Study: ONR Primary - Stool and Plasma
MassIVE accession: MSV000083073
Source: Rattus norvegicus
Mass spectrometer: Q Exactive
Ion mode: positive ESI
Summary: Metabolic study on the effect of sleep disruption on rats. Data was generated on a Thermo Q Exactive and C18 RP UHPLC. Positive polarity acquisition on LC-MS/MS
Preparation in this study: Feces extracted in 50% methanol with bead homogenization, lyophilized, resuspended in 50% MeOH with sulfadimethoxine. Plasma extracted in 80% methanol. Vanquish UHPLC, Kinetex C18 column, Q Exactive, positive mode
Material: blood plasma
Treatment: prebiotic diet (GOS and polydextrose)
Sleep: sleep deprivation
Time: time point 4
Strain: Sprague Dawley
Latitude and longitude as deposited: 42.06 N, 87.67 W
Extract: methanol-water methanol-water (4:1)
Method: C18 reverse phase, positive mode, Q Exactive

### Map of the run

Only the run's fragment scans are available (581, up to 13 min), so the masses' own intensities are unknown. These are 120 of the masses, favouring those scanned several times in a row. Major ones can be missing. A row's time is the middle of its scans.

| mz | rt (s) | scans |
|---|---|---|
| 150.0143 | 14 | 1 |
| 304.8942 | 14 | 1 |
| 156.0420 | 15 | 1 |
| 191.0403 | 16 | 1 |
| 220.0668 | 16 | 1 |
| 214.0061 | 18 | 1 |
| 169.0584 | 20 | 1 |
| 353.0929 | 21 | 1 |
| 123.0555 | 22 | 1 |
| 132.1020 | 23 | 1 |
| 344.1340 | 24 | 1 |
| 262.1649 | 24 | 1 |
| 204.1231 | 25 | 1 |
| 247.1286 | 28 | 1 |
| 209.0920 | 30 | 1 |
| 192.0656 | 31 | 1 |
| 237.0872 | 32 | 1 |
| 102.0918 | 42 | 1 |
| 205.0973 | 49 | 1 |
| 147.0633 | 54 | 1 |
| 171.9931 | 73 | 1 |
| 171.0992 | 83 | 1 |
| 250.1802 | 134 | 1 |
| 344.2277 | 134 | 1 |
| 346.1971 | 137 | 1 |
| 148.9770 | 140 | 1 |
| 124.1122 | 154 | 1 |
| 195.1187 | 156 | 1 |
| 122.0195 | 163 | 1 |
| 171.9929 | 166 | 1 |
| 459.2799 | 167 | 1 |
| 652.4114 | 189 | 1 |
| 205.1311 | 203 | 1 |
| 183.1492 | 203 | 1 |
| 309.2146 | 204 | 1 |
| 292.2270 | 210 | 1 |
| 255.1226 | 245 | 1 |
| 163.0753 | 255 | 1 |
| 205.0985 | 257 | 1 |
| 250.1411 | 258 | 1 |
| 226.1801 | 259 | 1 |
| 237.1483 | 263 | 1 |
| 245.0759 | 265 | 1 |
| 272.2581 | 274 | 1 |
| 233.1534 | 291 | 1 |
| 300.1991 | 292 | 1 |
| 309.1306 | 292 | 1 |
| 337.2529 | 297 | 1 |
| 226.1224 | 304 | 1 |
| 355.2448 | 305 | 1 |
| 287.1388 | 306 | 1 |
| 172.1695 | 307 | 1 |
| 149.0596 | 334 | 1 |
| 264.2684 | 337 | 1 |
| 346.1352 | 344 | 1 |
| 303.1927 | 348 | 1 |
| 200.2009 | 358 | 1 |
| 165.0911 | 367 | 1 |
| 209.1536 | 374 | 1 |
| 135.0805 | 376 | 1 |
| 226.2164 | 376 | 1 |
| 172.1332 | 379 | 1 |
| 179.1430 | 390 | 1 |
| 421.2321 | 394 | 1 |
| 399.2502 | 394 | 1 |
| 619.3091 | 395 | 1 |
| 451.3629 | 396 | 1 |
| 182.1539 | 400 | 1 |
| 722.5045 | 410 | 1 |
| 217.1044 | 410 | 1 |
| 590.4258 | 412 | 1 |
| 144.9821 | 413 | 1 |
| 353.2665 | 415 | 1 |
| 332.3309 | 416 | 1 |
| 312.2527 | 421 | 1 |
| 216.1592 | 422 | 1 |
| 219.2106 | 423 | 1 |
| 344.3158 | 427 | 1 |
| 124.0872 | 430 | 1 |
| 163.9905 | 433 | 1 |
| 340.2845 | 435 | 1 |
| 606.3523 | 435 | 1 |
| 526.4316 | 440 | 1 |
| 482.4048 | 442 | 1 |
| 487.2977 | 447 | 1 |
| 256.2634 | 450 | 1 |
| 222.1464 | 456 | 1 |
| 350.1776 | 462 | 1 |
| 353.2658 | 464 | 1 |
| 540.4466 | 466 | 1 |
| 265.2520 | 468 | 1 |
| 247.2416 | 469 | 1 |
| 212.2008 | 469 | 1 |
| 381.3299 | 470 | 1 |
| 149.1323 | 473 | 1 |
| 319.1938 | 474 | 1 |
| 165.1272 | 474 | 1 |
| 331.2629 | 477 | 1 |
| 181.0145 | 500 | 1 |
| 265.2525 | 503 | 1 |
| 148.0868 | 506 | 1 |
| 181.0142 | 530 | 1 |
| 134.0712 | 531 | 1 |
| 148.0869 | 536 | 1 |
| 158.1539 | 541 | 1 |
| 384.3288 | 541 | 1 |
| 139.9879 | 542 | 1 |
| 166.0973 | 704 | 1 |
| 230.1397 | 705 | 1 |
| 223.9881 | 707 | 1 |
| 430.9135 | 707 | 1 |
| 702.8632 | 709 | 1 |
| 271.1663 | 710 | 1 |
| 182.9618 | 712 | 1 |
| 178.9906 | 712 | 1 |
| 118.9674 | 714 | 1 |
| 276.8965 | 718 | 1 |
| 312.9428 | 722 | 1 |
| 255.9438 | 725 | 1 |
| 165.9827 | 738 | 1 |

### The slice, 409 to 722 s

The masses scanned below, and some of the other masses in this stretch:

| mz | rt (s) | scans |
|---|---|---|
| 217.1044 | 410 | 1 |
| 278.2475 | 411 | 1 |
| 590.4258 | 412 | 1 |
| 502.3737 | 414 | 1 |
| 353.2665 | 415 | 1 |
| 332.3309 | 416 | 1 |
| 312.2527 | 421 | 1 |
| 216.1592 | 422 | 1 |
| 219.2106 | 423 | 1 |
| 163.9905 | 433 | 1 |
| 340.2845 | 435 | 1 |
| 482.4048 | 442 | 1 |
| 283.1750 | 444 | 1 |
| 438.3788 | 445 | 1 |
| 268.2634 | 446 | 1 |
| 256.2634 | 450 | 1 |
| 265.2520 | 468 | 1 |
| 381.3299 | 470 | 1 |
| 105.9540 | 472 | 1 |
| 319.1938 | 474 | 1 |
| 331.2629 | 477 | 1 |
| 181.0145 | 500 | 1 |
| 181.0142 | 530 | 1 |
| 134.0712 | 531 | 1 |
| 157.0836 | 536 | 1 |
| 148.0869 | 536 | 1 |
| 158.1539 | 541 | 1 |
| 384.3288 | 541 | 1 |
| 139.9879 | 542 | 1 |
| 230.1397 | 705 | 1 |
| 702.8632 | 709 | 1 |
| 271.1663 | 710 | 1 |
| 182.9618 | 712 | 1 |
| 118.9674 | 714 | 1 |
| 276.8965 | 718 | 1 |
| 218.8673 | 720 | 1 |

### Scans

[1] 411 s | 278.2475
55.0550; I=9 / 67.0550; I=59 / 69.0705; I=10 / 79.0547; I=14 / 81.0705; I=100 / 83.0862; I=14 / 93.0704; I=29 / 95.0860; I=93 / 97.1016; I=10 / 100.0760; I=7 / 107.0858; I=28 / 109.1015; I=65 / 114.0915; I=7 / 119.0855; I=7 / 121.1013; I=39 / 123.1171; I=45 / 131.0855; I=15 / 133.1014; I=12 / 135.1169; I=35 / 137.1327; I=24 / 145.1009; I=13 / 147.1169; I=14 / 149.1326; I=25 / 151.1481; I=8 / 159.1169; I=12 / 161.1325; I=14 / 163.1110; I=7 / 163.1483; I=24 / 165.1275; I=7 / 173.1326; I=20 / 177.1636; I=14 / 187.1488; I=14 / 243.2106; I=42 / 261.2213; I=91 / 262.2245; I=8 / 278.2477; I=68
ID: Composition C18H32NO+; not identified further.
Assigned peaks:
  55.0550 = C4H7+
  67.0550 = C5H7+
  69.0705 = C5H9+
  79.0547 = C6H7+
  81.0705 = C6H9+
  83.0862 = C6H11+
  93.0704 = C7H9+
  95.0860 = C7H11+
  97.1016 = C7H13+
  100.0760 = C5H10NO+
  107.0858 = C8H11+
  109.1015 = C8H13+
  114.0915 = C6H12NO+
  119.0855 = C9H11+
  121.1013 = C9H13+
  123.1171 = C9H15+
  131.0855 = C10H11+
  133.1014 = C10H13+
  135.1169 = C10H15+
  137.1327 = C10H17+
  145.1009 = C11H13+
  147.1169 = C11H15+
  149.1326 = C11H17+
  151.1481 = C11H19+
  161.1325 = C12H17+
  163.1483 = C12H19+
  165.1275 = C11H17O+
  177.1636 = C13H21+
  243.2106 = C18H27+ (H2O + NH3 lost)
  261.2213 = C18H29O+ (NH3 lost)
  278.2477 = C18H32NO+ (precursor)

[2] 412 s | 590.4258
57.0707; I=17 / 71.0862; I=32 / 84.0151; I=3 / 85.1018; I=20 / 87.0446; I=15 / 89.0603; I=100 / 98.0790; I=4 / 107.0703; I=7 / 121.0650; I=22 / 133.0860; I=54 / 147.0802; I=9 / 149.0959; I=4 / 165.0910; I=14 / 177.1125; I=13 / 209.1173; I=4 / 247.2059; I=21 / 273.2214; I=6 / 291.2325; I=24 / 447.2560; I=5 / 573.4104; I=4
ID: Tentatively CCCCCCCCCc1ccc(OCCOCCOCCOCCOCCOCCOCCOCCO)cc1 or a related isomer (C31H56O9, [M+NH4]+). Class: Phenol ethers.
Assigned peaks:
  57.0707 = C4H9+
  71.0862 = C5H11+
  85.1018 = C6H13+
  87.0446 = C4H7O2+
  107.0703 = C4H11O3+
  121.0650 = C8H9O+
  147.0802 = C10H11O+
  165.0910 = C10H13O2+
  209.1173 = C12H17O3+
  247.2059 = C17H27O+
  273.2214 = C19H29O+
  291.2325 = C19H31O2+
Chance of each structure for C31H56O9 [M+NH4]+:
  42% CCCCCCCCCc1ccc(OCCOCCOCCOCCOCCOCCOCCOCCO)cc1
  7% CCCCCCC(C)(C)c1ccc(OCCOCCOCCOCCOCCOCCOCCOCCO)cc1
  3% CCC(C)CCC(CC)c1ccc(OCCOCCOCCOCCOCCOCCOCCOCCO)cc1
  48% other

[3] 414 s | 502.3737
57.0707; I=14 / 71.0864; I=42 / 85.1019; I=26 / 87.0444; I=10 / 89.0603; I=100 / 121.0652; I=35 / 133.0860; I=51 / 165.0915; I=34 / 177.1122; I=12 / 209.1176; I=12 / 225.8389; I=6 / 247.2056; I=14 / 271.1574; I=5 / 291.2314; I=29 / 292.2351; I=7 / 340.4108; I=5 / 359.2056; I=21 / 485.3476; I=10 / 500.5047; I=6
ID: Composition C27H52NO7+; not identified further. Class: Benzene and substituted derivatives.
Assigned peaks:
  57.0707 = C4H9+
  71.0864 = C5H11+
  85.1019 = C6H13+
  87.0444 = C4H7O2+
  121.0652 = C8H9O+
  165.0915 = C10H13O2+
  209.1176 = C12H17O3+
  247.2056 = C17H27O+
  359.2056 = C18H31O7+
  485.3476 = C27H49O7+ (NH3 lost)

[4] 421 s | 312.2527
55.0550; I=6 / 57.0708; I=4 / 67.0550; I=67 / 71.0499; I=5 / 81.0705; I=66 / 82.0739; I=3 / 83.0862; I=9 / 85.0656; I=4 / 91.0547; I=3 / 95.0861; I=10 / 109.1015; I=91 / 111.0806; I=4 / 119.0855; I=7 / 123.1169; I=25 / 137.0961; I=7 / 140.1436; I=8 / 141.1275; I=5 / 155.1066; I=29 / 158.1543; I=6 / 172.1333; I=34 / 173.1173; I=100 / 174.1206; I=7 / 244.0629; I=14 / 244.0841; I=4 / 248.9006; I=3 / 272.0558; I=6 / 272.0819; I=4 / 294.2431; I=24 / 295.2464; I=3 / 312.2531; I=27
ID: Composition C18H34NO3+; not identified further.
Assigned peaks:
  55.0550 = C4H7+
  57.0708 = C4H9+
  67.0550 = C5H7+
  71.0499 = C4H7O+
  81.0705 = C6H9+
  83.0862 = C6H11+
  95.0861 = C7H11+
  109.1015 = C8H13+
  119.0855 = C9H11+
  123.1169 = C9H15+
  137.0961 = C9H13O+
  140.1436 = C9H18N+
  141.1275 = C9H17O+
  155.1066 = C9H15O2+
  158.1543 = C9H20NO+
  172.1333 = C9H18NO2+
  173.1173 = C9H17O3+
  294.2431 = C18H32NO2+ (H2O lost)
  312.2531 = C18H34NO3+ (precursor)

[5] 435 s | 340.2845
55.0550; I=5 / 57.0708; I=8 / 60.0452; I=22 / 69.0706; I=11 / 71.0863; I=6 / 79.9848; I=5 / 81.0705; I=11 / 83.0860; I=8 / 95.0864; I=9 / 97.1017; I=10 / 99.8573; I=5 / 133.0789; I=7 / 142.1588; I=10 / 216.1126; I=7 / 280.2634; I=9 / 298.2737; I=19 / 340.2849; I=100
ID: Composition C20H38NO3+; not identified further.
Assigned peaks:
  55.0550 = C4H7+
  57.0708 = C4H9+
  60.0452 = C2H6NO+
  69.0706 = C5H9+
  71.0863 = C5H11+
  81.0705 = C6H9+
  83.0860 = C6H11+
  95.0864 = C7H11+
  97.1017 = C7H13+
  142.1588 = C9H20N+
  280.2634 = C18H34NO+ (C2H4O2 lost)
  298.2737 = C18H36NO2+ (C2H2O lost)
  340.2849 = C20H38NO3+ (precursor)

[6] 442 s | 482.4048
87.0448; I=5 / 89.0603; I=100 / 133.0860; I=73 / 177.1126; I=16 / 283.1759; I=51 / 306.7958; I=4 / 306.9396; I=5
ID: Ion C25H56NO7+, likely [M+NH4]+ of C25H52O7; structure open.
Assigned peaks:
  87.0448 = C4H7O2+
  283.1759 = C12H27O7+
Chance of each structure for C25H52O7 [M+NH4]+:
  28% CCCCCCCCCCCCCOCCOCCOCCOCCOCCOCCO
  6% CCCCCCCCCCCC(C)OCCOCCOCCOCCOCCOCCO (in silico)
  66% other

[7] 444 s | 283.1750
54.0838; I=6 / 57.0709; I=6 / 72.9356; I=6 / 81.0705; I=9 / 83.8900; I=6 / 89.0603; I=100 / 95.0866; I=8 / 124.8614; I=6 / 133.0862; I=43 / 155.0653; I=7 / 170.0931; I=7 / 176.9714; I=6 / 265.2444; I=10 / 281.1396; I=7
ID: [M+H]+ of C12H26O7, probably Hexaethylene glycol, OCCOCCOCCOCCOCCOCCO. Class: Organooxygen compounds. A better scan would help confirm this.
Assigned peaks:
  57.0709 = C4H9+
  81.0705 = C6H9+
  89.0603 = C4H9O2+
  95.0866 = C7H11+
  133.0862 = C6H13O3+
Chance of each structure for C12H26O7 [M+H]+:
  87% Hexaethylene glycol, OCCOCCOCCOCCOCCOCCO
  13% other

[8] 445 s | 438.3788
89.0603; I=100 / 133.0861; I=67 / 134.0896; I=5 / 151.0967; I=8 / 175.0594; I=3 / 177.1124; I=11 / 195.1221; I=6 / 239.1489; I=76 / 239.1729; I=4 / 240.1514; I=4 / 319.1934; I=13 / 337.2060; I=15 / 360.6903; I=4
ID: Ion C23H52NO6+, likely [M+NH4]+ of C23H48O6; structure open. Class: Organooxygen compounds.
Assigned peaks:
  151.0967 = C6H15O4+
  239.1489 = C10H23O6+
Chance of each structure for C23H48O6 [M+NH4]+:
  14% 2-[2-[2-[2-(2-tridecoxyethoxy)ethoxy]ethoxy]ethoxy]ethanol, CCCCCCCCCCCCCOCCOCCOCCOCCOCCO
  9% CCCCCCCCCCCC(C)OCCOCCOCCOCCOCCO (in silico)
  3% CCCCCCCC(CCCCC)OCCOCCOCCOCCOCCO
  74% other

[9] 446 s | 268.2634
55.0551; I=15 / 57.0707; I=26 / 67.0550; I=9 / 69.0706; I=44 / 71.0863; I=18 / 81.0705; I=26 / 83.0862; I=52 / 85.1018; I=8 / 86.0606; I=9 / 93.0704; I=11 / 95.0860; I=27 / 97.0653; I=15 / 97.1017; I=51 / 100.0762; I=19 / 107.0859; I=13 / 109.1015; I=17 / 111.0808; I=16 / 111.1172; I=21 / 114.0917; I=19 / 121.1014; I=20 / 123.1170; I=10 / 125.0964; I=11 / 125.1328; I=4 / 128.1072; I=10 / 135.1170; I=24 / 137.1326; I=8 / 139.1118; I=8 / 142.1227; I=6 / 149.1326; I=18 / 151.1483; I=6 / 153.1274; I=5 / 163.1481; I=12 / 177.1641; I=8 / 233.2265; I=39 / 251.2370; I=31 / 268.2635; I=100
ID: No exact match. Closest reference: FA 18:1 amide ([M+H]+ 282.2791), shifted by -14.0157 (-CH2). Ion C17H34NO+, neutral C17H33NO. Likely change: one CH2 fewer (demethylated form or lower homolog).
Assigned peaks:
  55.0551 = C4H7+
  57.0707 = C4H9+
  67.0550 = C5H7+
  69.0706 = C5H9+
  71.0863 = C5H11+
  81.0705 = C6H9+
  83.0862 = C6H11+
  85.1018 = C6H13+
  86.0606 = C4H8NO+
  93.0704 = C7H9+
  95.0860 = C7H11+
  97.0653 = C6H9O+
  97.1017 = C7H13+
  100.0762 = C5H10NO+
  107.0859 = C8H11+
  109.1015 = C8H13+
  111.0808 = C7H11O+
  111.1172 = C8H15+
  114.0917 = C6H12NO+
  121.1014 = C9H13+
  123.1170 = C9H15+
  125.0964 = C8H13O+
  125.1328 = C9H17+
  128.1072 = C7H14NO+
  135.1170 = C10H15+
  137.1326 = C10H17+
  139.1118 = C9H15O+
  142.1227 = C8H16NO+
  151.1483 = C11H19+
  153.1274 = C10H17O+
  233.2265 = C17H29+ (H2O + NH3 lost)
  251.2370 = C17H31O+ (NH3 lost)
  268.2635 = C17H34NO+ (precursor)

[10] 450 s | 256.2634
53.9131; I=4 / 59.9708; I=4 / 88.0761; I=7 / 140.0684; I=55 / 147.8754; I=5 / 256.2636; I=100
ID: Ion formula probably C16H34NO+.

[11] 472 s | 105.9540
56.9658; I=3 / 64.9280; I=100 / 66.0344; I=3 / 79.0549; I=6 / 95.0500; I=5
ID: Reads as inorganic or metal-containing ion.

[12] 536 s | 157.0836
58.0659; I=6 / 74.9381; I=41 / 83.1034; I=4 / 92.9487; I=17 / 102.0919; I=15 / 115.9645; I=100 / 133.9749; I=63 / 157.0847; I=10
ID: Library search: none. No confident formula.

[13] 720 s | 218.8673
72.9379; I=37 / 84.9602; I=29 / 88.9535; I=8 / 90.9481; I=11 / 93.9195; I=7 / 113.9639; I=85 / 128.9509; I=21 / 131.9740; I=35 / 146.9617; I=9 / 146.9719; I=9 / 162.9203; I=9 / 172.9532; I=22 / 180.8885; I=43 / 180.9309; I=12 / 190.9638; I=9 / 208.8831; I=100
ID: Reads as inorganic or metal-containing ion.

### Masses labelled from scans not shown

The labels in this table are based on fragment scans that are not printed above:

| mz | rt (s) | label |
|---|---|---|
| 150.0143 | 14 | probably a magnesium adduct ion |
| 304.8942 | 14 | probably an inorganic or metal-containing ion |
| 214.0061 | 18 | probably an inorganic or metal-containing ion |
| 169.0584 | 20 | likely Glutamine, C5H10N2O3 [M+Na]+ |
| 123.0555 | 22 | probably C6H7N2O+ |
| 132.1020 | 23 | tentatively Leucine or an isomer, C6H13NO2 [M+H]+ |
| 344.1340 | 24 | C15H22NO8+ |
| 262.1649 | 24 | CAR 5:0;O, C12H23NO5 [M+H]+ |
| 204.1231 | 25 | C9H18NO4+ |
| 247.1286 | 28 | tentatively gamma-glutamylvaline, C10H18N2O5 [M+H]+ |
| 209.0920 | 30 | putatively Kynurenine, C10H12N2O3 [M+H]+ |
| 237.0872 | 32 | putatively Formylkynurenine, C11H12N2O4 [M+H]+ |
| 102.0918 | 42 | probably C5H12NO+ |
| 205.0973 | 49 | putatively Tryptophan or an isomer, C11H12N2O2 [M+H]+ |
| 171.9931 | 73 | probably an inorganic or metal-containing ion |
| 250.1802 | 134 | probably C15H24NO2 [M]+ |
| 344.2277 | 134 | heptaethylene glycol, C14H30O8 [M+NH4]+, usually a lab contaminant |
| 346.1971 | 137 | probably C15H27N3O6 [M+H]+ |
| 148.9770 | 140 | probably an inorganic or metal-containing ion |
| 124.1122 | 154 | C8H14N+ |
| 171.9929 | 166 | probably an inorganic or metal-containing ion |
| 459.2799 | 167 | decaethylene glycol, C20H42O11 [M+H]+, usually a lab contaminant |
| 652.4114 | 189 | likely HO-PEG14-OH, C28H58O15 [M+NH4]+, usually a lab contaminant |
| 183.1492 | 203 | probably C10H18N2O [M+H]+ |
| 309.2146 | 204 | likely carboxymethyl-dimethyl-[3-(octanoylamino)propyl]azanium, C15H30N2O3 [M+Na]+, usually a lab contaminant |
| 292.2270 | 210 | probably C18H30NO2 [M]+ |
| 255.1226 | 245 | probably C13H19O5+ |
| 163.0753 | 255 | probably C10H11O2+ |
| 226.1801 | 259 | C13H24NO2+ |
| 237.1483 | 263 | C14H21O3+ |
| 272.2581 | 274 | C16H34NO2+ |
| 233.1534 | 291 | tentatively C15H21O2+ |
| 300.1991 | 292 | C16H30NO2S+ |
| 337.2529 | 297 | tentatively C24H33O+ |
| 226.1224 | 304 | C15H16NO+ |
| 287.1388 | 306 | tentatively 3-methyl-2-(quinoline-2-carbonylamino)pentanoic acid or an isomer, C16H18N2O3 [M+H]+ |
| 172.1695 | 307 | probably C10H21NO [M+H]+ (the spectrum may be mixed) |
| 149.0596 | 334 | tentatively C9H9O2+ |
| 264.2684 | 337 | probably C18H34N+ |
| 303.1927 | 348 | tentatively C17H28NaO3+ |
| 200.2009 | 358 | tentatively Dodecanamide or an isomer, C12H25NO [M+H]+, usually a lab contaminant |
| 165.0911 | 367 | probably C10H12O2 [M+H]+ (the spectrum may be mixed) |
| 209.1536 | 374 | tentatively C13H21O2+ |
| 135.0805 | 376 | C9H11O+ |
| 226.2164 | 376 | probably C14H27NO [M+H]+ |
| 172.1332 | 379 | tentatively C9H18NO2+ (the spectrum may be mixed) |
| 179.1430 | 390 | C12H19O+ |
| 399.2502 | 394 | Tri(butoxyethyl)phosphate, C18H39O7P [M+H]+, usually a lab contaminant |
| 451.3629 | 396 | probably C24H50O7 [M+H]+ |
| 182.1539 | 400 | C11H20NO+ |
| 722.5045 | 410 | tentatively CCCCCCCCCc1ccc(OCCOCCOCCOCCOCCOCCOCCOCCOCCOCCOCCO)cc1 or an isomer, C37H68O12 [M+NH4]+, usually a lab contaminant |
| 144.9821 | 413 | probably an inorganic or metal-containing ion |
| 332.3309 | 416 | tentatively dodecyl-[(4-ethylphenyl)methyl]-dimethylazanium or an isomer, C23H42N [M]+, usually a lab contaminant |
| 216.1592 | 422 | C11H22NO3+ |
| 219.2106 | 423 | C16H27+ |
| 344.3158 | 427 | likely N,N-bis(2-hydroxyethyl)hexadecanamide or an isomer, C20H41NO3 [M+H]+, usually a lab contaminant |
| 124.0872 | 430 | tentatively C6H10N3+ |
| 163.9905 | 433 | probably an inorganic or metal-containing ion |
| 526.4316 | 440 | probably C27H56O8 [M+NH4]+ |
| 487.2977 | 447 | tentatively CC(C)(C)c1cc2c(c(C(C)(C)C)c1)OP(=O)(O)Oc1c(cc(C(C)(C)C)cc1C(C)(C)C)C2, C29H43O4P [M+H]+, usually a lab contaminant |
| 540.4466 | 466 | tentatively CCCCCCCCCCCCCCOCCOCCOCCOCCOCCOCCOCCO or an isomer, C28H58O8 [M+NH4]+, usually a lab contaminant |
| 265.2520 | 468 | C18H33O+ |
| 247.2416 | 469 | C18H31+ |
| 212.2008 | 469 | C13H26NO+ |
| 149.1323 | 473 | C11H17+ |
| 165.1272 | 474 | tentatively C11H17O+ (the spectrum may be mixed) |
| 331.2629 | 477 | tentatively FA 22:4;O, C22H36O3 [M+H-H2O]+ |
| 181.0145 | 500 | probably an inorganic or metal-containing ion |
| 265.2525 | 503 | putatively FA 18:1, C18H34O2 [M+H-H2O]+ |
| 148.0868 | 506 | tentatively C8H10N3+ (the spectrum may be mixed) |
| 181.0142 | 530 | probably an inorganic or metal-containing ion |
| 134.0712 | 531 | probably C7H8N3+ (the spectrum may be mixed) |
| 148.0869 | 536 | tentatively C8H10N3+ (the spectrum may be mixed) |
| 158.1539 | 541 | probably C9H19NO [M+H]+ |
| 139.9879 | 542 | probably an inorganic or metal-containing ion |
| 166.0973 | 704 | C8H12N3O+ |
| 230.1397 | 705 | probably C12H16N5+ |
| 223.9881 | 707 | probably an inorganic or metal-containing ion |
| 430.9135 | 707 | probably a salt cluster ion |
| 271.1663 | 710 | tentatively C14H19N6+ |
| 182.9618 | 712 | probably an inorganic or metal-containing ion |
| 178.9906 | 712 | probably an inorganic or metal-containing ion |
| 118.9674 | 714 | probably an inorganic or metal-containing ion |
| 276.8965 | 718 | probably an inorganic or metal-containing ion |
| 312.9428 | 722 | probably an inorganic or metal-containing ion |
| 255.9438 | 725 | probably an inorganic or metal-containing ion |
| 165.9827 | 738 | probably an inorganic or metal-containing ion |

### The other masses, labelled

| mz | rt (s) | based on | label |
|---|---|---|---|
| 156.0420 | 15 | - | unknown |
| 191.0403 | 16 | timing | probably [M+2Na-H]+ of the molecule that gives 169.0584 (likely Glutamine) |
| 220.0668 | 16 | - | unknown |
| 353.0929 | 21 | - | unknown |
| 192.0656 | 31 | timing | probably [M+H-NH3]+ of the molecule that gives 209.0920 (putatively Kynurenine) |
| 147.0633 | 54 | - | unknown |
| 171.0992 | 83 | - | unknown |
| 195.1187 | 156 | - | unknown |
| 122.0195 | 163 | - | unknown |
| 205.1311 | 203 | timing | probably [M+Na]+ of the molecule that gives 183.1492 (C10H18N2O) |
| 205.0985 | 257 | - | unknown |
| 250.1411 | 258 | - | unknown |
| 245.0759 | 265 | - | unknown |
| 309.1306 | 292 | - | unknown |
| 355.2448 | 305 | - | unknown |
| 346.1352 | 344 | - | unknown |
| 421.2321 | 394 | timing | probably [M+Na]+ of the molecule that gives 399.2502 (Tri(butoxyethyl)phosphate), usually a lab contaminant |
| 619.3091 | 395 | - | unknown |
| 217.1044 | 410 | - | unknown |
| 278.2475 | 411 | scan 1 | C18H32NO+ |
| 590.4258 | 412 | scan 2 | tentatively CCCCCCCCCc1ccc(OCCOCCOCCOCCOCCOCCOCCOCCO)cc1 or an isomer, C31H56O9 [M+NH4]+, usually a lab contaminant |
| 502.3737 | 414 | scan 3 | C27H52NO7+ |
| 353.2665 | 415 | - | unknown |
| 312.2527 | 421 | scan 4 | C18H34NO3+ |
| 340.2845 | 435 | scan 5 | C20H38NO3+ |
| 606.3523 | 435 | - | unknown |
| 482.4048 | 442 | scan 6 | probably C25H52O7 [M+NH4]+ |
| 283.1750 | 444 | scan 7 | likely Hexaethylene glycol, C12H26O7 [M+H]+, usually a lab contaminant |
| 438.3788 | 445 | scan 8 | probably C23H48O6 [M+NH4]+ |
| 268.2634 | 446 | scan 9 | probably C17H33NO [M+H]+ |
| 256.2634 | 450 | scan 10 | tentatively C16H34NO+ |
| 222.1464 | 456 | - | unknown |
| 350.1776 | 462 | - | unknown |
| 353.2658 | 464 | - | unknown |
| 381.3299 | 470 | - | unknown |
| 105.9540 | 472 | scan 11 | probably an inorganic or metal-containing ion |
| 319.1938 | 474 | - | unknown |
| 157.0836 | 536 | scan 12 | unknown |
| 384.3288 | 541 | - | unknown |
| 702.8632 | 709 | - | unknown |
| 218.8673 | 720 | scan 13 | probably an inorganic or metal-containing ion |

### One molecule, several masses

- At 20 s, 2 masses probably come from one molecule, likely Glutamine (C5H10N2O3): 169.0584 [M+Na]+ and 191.0403 [M+2Na-H]+.
- At 30 s, 2 masses probably come from one molecule, putatively Kynurenine (C10H12N2O3): 209.0920 [M+H]+ and 192.0656 [M+H-NH3]+.
- At 203 s, 2 masses probably come from one molecule, C10H18N2O: 183.1492 [M+H]+ and 205.1311 [M+Na]+.
- At 394 s, 2 masses probably come from one molecule, Tri(butoxyethyl)phosphate (C18H39O7P), usually a lab contaminant: 399.2502 [M+H]+ and 421.2321 [M+Na]+.